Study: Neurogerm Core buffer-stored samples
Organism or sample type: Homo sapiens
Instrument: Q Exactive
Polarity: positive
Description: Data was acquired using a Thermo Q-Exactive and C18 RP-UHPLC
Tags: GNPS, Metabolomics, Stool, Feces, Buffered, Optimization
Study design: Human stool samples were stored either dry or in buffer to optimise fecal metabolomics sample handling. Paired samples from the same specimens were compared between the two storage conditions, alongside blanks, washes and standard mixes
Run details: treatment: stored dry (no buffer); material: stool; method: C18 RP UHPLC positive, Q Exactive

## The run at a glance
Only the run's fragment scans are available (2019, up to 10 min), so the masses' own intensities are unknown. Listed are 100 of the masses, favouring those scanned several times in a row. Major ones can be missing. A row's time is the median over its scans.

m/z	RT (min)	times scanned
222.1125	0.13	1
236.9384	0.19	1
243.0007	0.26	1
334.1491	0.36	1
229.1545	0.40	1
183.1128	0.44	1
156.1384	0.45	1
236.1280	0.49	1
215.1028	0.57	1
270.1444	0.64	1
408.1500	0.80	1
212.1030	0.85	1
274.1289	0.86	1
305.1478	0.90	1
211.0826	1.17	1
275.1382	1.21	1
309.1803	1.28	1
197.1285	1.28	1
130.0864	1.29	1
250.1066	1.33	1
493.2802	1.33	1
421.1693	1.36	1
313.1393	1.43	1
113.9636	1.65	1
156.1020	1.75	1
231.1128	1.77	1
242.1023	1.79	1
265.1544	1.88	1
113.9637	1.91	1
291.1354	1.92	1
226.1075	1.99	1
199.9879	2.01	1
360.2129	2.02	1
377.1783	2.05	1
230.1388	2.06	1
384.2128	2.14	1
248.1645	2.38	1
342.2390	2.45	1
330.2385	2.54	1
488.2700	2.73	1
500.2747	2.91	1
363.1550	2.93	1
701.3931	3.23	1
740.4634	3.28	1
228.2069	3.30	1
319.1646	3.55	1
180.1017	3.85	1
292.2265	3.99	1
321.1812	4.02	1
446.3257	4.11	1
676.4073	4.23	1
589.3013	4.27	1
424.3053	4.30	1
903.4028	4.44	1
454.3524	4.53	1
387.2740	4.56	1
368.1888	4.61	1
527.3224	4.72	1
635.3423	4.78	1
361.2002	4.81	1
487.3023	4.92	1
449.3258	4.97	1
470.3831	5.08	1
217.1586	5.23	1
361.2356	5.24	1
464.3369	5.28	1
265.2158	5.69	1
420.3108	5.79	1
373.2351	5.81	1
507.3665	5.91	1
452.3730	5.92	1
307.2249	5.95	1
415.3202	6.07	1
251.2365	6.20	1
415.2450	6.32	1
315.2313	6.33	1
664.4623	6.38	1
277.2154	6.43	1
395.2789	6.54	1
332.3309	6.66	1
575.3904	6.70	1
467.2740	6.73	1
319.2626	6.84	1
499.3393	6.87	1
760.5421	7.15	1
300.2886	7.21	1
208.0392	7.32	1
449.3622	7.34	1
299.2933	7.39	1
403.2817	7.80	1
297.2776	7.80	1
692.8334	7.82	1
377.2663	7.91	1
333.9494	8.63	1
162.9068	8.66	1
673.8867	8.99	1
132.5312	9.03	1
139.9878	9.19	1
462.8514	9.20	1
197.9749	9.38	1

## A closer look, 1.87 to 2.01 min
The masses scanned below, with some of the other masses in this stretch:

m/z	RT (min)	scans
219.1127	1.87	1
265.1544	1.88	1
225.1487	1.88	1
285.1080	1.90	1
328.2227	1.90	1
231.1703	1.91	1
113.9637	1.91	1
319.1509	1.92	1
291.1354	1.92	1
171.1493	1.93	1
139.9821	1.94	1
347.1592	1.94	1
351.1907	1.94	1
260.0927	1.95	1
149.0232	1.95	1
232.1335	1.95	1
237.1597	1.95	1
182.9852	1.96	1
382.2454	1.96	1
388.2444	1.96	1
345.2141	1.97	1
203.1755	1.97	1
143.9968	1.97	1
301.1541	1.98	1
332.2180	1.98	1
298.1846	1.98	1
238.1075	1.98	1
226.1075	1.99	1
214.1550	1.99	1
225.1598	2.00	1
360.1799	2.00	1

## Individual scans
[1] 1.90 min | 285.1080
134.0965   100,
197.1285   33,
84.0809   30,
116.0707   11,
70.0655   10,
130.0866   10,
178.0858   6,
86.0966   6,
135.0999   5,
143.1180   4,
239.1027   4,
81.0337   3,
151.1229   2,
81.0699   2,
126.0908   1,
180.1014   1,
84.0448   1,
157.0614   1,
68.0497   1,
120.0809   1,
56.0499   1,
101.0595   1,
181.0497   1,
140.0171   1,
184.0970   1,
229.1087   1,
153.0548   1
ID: Formula only (level 4): C12H16N2O6, [M+H]+.
Fragment ions:
  70.0655 C4H8N+
  84.0809 C5H10N+
  86.0966 C5H12N+ loss of C7H5NO6
  116.0707 C5H10NO2+ loss of C7H7NO4
  130.0866 C6H12NO2+ loss of C6H5NO4
  134.0965 C9H12N+ loss of C3H5NO6
  178.0858 C10H12NO2+ loss of C2H5NO4
  197.1285 C10H17N2O2+ loss of C2O4

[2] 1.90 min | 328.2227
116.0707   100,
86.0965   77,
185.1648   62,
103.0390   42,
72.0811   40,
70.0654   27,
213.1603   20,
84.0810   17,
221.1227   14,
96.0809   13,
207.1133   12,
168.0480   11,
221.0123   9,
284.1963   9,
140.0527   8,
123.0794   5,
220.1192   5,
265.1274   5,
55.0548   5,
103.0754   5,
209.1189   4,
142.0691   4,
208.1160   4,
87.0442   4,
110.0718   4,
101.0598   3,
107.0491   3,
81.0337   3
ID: [M+H]+ of C16H29N3O4; a weak lead is Ile-Val-Pro, CCC(C)C(N)C(=O)NC(C(=O)N1CCCC1C(=O)O)C(C)C or something close to it.
Fragment ions:
  55.0548 C4H7+
  70.0654 C4H8N+
  72.0811 C4H10N+
  84.0810 C5H10N+
  86.0965 C5H12N+
  96.0809 C6H10N+
  103.0390 C4H7O3+
  103.0754 C5H11O2+
  116.0707 C5H10NO2+
  185.1648 C10H21N2O+ loss of C6H9NO3
  213.1603 C11H21N2O2+ loss of C5H9NO2
  284.1963 C14H26N3O3+ loss of C2H4O

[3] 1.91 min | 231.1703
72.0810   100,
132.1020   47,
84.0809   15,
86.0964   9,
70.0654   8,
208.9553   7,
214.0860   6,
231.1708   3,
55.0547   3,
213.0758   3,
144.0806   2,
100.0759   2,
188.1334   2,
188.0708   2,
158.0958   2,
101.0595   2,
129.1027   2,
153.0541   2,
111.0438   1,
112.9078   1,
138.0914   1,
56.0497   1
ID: C11H23N2O3+; most likely C11H22N2O3 as [M+H]+. No structure assigned.
Structure candidates for C11H22N2O3 [M+H]+, most likely first:
  Valylleucine, CC(C)CC(NC(=O)C(N)C(C)C)C(=O)O (0.08)
  ValylIsoleucine, CCC(C)C(NC(=O)C(N)C(C)C)C(=O)O (0.05)
  something else (0.87)
Fragment ions:
  70.0654 C4H8N+ loss of C7H15NO3
  72.0810 C4H10N+ loss of C7H13NO3
  84.0809 C5H10N+ loss of C6H13NO3
  86.0964 C5H12N+ loss of C6H11NO3
  132.1020 C6H14NO2+ loss of C5H9NO
  231.1708 C11H23N2O3+ (precursor)

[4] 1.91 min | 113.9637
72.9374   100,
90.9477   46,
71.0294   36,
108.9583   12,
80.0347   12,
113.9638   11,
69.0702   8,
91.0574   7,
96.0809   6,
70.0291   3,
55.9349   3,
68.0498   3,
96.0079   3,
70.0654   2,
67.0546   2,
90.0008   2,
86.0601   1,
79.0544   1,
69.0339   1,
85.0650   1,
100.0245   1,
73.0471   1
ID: Likely iron adduct ion: FeC2H4NO+.

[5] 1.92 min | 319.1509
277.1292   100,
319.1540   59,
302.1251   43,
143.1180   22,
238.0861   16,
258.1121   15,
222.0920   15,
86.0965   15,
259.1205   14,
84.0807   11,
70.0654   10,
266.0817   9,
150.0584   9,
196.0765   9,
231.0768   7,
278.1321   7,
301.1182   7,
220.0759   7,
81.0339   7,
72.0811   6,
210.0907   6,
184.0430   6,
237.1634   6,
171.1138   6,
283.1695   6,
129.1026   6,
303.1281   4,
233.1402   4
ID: Neutral losses: NH3 to 302.1251. Candidate ion formulas, none certain: C14H19N6O3+, score 0.78. The first would be C14H18N6O3 as [M+H]+. Under C14H19N6O3+: peaks explained: 302.1251 C14H16N5O3+, 277.1292 C13H17N4O3+, 231.0768 C12H11N2O3+, 143.1180 C7H15N2O+, 129.1026 C6H13N2O+, 86.0965 C5H12N+, 84.0807 C5H10N+, 81.0339 C5H5O+, 72.0811 C4H10N+, 70.0654 C4H8N+. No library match.

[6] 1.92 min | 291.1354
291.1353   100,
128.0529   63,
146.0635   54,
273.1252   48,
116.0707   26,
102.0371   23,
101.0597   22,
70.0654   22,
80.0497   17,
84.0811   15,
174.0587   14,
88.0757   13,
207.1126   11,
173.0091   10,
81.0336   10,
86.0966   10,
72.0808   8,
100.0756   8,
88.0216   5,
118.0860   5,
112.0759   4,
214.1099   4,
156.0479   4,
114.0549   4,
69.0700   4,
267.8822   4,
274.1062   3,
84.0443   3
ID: Neutral losses: H2O to 273.1252. Candidate ion formulas, none certain: C12H23N2O4S+, score 0.74. The first would be C12H22N2O4S as [M+H]+. Under C12H23N2O4S+: peaks explained: 273.1252 C12H21N2O3S+, 207.1126 C11H15N2O2+, 174.0587 C7H12NO2S+, 156.0479 C7H10NOS+, 146.0635 C6H12NOS+, 128.0529 C6H10NS+, 118.0860 C5H12NO2+, 116.0707 C5H10NO2+, 114.0549 C5H8NO2+, 112.0759 C6H10NO+, 102.0371 C4H8NS+, 101.0597 C5H9O2+, 100.0756 C5H10NO+, 88.0757 C4H10NO+, 88.0216 C3H6NS+, 86.0966 C5H12N+, 84.0811 C5H10N+, 84.0443 C4H6NO+, 81.0336 C5H5O+, 80.0497 C5H6N+, 72.0808 C4H10N+, 70.0654 C4H8N+, 69.0700 C5H9+. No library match.

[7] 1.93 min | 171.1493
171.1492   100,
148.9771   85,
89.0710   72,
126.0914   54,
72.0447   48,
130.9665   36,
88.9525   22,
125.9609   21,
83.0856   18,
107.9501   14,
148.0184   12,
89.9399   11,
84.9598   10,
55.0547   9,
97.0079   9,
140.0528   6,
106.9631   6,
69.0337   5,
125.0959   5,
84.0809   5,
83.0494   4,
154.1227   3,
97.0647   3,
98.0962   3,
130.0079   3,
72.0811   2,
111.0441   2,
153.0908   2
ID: Best ion formula, uncertain: C9H19N2O+.

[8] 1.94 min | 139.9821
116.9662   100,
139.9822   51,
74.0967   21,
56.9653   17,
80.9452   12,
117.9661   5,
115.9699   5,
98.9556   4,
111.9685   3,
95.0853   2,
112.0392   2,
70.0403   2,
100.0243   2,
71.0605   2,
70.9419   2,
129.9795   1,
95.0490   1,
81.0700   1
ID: Likely inorganic or metal-containing ion.

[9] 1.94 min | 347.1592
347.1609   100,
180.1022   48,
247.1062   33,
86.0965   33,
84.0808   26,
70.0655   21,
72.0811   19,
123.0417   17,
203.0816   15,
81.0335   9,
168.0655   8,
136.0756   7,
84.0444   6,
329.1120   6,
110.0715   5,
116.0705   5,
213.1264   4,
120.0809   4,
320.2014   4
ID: Fragments with one fitting formula: 120.0809 C8H10N+, 116.0705 C5H10NO2+, 86.0965 C5H12N+, 84.0808 C5H10N+, 84.0444 C4H6NO+, 72.0811 C4H10N+, 70.0655 C4H8N+. No formula scored well. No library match.

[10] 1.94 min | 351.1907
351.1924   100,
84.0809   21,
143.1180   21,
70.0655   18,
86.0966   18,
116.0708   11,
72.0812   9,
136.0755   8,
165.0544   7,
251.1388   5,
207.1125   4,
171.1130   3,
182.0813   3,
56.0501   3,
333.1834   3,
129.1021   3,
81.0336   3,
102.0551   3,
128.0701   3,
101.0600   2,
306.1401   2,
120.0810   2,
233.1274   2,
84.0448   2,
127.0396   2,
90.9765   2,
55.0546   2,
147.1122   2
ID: Best ion formula, uncertain: C18H27N2O5+.
Fragment ions:
  55.0546 C4H7+
  56.0501 C3H6N+
  70.0655 C4H8N+
  72.0812 C4H10N+
  81.0336 C5H5O+
  84.0448 C4H6NO+
  84.0809 C5H10N+
  86.0966 C5H12N+
  101.0600 C5H9O2+
  102.0551 C4H8NO2+
  116.0708 C5H10NO2+
  120.0810 C8H10N+
  127.0396 C6H7O3+
  128.0701 C6H10NO2+
  129.1021 C6H13N2O+
  136.0755 C8H10NO+
  143.1180 C7H15N2O+
  147.1122 C6H15N2O2+
  165.0544 C9H9O3+ loss of C9H18N2O2
  171.1130 C8H15N2O2+ loss of C10H12O3
  182.0813 C9H12NO3+ loss of C9H15NO2
  207.1125 C11H15N2O2+ loss of C7H12O3
  233.1274 C13H17N2O2+ loss of C5H10O3
  251.1388 C13H19N2O3+ loss of C5H8O2
  351.1924 C18H27N2O5+ (precursor)

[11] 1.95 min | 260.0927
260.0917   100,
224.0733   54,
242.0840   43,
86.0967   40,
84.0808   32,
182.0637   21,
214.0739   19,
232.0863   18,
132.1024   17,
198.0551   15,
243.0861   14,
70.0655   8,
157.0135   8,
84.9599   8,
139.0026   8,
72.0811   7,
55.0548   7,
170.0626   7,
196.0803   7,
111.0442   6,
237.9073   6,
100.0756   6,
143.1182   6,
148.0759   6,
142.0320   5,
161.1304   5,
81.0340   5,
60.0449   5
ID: Fragments with one fitting formula: 143.1182 C7H15N2O+, 111.0442 C6H7O2+, 81.0340 C5H5O+, 72.0811 C4H10N+, 70.0655 C4H8N+, 60.0449 C2H6NO+, 55.0548 C4H7+. No formula scored well. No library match.

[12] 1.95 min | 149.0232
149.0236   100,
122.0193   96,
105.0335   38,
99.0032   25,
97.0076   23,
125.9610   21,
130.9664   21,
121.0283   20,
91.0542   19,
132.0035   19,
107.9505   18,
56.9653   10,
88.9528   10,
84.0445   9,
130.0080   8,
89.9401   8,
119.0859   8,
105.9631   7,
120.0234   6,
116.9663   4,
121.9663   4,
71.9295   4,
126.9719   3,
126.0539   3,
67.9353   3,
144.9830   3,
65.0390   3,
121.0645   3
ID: Ion formula C8H5O3+; adduct and structure open. A better scan would help confirm this.

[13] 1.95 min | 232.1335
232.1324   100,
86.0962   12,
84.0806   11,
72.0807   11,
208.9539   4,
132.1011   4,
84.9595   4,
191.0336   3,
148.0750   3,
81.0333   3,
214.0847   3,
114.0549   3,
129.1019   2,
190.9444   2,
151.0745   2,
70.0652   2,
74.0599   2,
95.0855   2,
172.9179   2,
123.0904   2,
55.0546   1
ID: Best ion formula, uncertain: C14H18NO2+.
Fragment ions:
  55.0546 C4H7+ loss of C10H11NO2
  70.0652 C4H8N+ loss of C10H10O2
  72.0807 C4H10N+ loss of C10H8O2
  74.0599 C3H8NO+ loss of C11H10O
  81.0333 C5H5O+ loss of C9H13NO
  84.0806 C5H10N+ loss of C9H8O2
  86.0962 C5H12N+ loss of C9H6O2
  95.0855 C7H11+ loss of C7H7NO2
  114.0549 C5H8NO2+ loss of C9H10
  132.1011 C6H14NO2+ loss of C8H4
  148.0750 C9H10NO+ loss of C5H8O
  151.0745 C9H11O2+ loss of C5H7N
  232.1324 C14H18NO2+ (precursor)

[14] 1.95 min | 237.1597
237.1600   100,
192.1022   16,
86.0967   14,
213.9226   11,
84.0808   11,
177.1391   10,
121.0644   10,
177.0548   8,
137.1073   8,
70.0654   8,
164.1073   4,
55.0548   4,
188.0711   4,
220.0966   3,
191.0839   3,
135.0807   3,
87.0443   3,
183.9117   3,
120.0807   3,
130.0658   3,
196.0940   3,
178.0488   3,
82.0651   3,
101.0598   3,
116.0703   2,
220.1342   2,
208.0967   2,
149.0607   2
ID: Best ion formula, uncertain: C13H21N2O2+.
Fragment ions:
  55.0548 C4H7+ loss of C9H14N2O2
  70.0654 C4H8N+ loss of C9H13NO2
  82.0651 C5H8N+ loss of C8H13NO2
  84.0808 C5H10N+ loss of C8H11NO2
  86.0967 C5H12N+ loss of C8H9NO2
  87.0443 C4H7O2+ loss of C9H14N2
  101.0598 C5H9O2+ loss of C8H12N2
  116.0703 C5H10NO2+ loss of C8H11N
  120.0807 C8H10N+ loss of C5H11NO2
  121.0644 C8H9O+ loss of C5H12N2O
  130.0658 C9H8N+
  135.0807 C9H11O+ loss of C4H10N2O
  137.1073 C8H13N2+ loss of C5H8O2
  149.0607 C9H9O2+ loss of C4H12N2
  164.1073 C10H14NO+ loss of C3H7NO
  177.1391 C11H17N2+ loss of C2H4O2
  192.1022 C11H14NO2+ loss of C2H7N
  220.1342 C13H18NO2+ loss of NH3
  237.1600 C13H21N2O2+ (precursor)

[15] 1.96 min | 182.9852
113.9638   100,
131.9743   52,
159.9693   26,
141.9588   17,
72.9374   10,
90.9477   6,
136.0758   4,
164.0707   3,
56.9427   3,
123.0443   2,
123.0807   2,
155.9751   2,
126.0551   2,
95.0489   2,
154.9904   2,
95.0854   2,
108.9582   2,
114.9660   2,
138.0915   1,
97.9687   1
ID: Likely inorganic or metal-containing ion.

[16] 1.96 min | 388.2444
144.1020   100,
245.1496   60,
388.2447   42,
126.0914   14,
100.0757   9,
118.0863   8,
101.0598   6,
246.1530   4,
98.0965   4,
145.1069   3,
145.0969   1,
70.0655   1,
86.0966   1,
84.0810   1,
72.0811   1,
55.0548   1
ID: Fragments with one fitting formula: 144.1020 C7H14NO2+, 126.0914 C7H12NO+, 118.0863 C5H12NO2+, 101.0598 C5H9O2+. Candidate ion formulas, none certain: C18H34N3O6+, score 0.28. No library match.

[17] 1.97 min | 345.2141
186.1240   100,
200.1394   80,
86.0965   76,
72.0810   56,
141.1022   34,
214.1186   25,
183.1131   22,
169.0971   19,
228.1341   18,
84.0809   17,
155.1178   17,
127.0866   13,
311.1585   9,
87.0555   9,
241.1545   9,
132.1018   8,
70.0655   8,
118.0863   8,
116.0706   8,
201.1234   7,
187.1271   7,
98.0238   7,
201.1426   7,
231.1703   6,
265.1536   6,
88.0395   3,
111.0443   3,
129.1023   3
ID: C15H29N4O5+; most likely C15H28N4O5 as [M+H]+. No structure assigned.
Fragment ions:
  70.0655 C4H8N+
  72.0810 C4H10N+
  84.0809 C5H10N+
  86.0965 C5H12N+
  87.0555 C3H7N2O+
  98.0238 C4H4NO2+
  116.0706 C5H10NO2+
  118.0863 C5H12NO2+
  127.0866 C6H11N2O+
  132.1018 C6H14NO2+
  141.1022 C7H13N2O+
  155.1178 C8H15N2O+ loss of C7H14N2O4
  169.0971 C8H13N2O2+ loss of C7H16N2O3
  183.1131 C9H15N2O2+ loss of C6H14N2O3
  186.1240 C8H16N3O2+ loss of C7H13NO3
  200.1394 C9H18N3O2+ loss of C6H11NO3
  201.1234 C9H17N2O3+ loss of C6H12N2O2
  214.1186 C9H16N3O3+ loss of C6H13NO2
  228.1341 C10H18N3O3+ loss of C5H11NO2
  231.1703 C11H23N2O3+ loss of C4H6N2O2
  241.1545 C12H21N2O3+ loss of C3H8N2O2
  265.1536 C14H21N2O3+

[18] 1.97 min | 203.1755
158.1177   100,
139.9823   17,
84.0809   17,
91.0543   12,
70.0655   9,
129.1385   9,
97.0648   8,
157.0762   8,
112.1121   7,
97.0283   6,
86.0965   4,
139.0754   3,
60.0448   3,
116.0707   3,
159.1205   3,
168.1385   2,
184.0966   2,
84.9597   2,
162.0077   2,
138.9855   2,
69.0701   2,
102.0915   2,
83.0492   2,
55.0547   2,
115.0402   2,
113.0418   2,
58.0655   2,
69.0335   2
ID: Ion formula C10H23N2O2+; adduct and structure open.
Fragment ions:
  70.0655 C4H8N+ loss of C6H15NO2
  84.0809 C5H10N+ loss of C5H13NO2
  91.0543 C7H7+
  97.0283 C5H5O2+
  97.0648 C6H9O+
  112.1121 C7H14N+ loss of C3H9NO2
  129.1385 C7H17N2+ loss of C3H6O2
  158.1177 C8H16NO2+ loss of C2H7N

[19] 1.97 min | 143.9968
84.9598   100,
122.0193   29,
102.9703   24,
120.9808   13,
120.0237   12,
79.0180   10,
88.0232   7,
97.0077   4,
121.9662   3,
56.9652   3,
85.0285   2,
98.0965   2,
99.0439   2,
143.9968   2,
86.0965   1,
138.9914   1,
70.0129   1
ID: Likely inorganic or metal-containing ion.

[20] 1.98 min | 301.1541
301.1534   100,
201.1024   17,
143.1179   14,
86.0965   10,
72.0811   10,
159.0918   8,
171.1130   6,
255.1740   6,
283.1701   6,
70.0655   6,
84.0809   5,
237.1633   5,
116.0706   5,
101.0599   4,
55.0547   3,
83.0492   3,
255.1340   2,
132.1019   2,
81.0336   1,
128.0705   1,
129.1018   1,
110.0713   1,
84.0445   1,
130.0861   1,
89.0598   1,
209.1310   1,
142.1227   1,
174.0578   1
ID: Best ion formula, uncertain: C17H21N2O3+.
Fragment ions:
  55.0547 C4H7+
  70.0655 C4H8N+
  72.0811 C4H10N+
  81.0336 C5H5O+
  83.0492 C5H7O+
  84.0445 C4H6NO+
  84.0809 C5H10N+
  86.0965 C5H12N+
  101.0599 C5H9O2+
  116.0706 C5H10NO2+ loss of C12H11NO
  128.0705 C6H10NO2+ loss of C11H11NO
  129.1018 C6H13N2O+ loss of C11H8O2
  130.0861 C6H12NO2+ loss of C11H9NO
  132.1019 C6H14NO2+ loss of C11H7NO
  142.1227 C8H16NO+ loss of C9H5NO2
  143.1179 C7H15N2O+ loss of C10H6O2
  159.0918 C10H11N2+ loss of C7H10O3
  171.1130 C8H15N2O2+ loss of C9H6O
  201.1024 C12H13N2O+ loss of C5H8O2
  301.1534 C17H21N2O3+ (precursor)

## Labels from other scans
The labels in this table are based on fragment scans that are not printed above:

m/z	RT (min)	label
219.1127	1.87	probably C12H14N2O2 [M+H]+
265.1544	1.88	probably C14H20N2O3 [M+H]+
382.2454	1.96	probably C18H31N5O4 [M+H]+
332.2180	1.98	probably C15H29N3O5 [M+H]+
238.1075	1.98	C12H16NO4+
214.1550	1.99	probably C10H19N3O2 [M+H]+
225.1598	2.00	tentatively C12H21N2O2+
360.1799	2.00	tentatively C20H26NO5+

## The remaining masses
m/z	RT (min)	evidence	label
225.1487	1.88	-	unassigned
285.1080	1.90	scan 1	probably C12H16N2O6 [M+H]+
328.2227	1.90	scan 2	tentatively Ile-Val-Pro or an isomer, C16H29N3O4 [M+H]+
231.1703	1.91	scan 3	probably C11H22N2O3 [M+H]+
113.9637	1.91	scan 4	probably an iron adduct ion
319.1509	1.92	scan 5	unassigned
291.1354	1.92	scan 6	unassigned
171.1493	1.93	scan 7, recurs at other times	tentatively C9H19N2O+ (perhaps background, or a peak's tail)
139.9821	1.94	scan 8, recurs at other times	probably an inorganic or metal-containing ion (perhaps background, or a peak's tail)
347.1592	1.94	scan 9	unassigned
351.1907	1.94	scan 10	tentatively C18H27N2O5+
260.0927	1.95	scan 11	unassigned
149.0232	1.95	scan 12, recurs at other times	probably C8H5O3+ (perhaps background, or a peak's tail)
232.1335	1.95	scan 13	tentatively C14H18NO2+
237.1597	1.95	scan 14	tentatively C13H21N2O2+
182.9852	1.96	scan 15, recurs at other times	probably an inorganic or metal-containing ion (perhaps background, or a peak's tail)
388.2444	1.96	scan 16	unassigned
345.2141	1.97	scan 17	probably C15H28N4O5 [M+H]+
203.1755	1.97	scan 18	C10H23N2O2+
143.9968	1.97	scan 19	probably an inorganic or metal-containing ion
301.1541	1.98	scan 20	tentatively C17H21N2O3+
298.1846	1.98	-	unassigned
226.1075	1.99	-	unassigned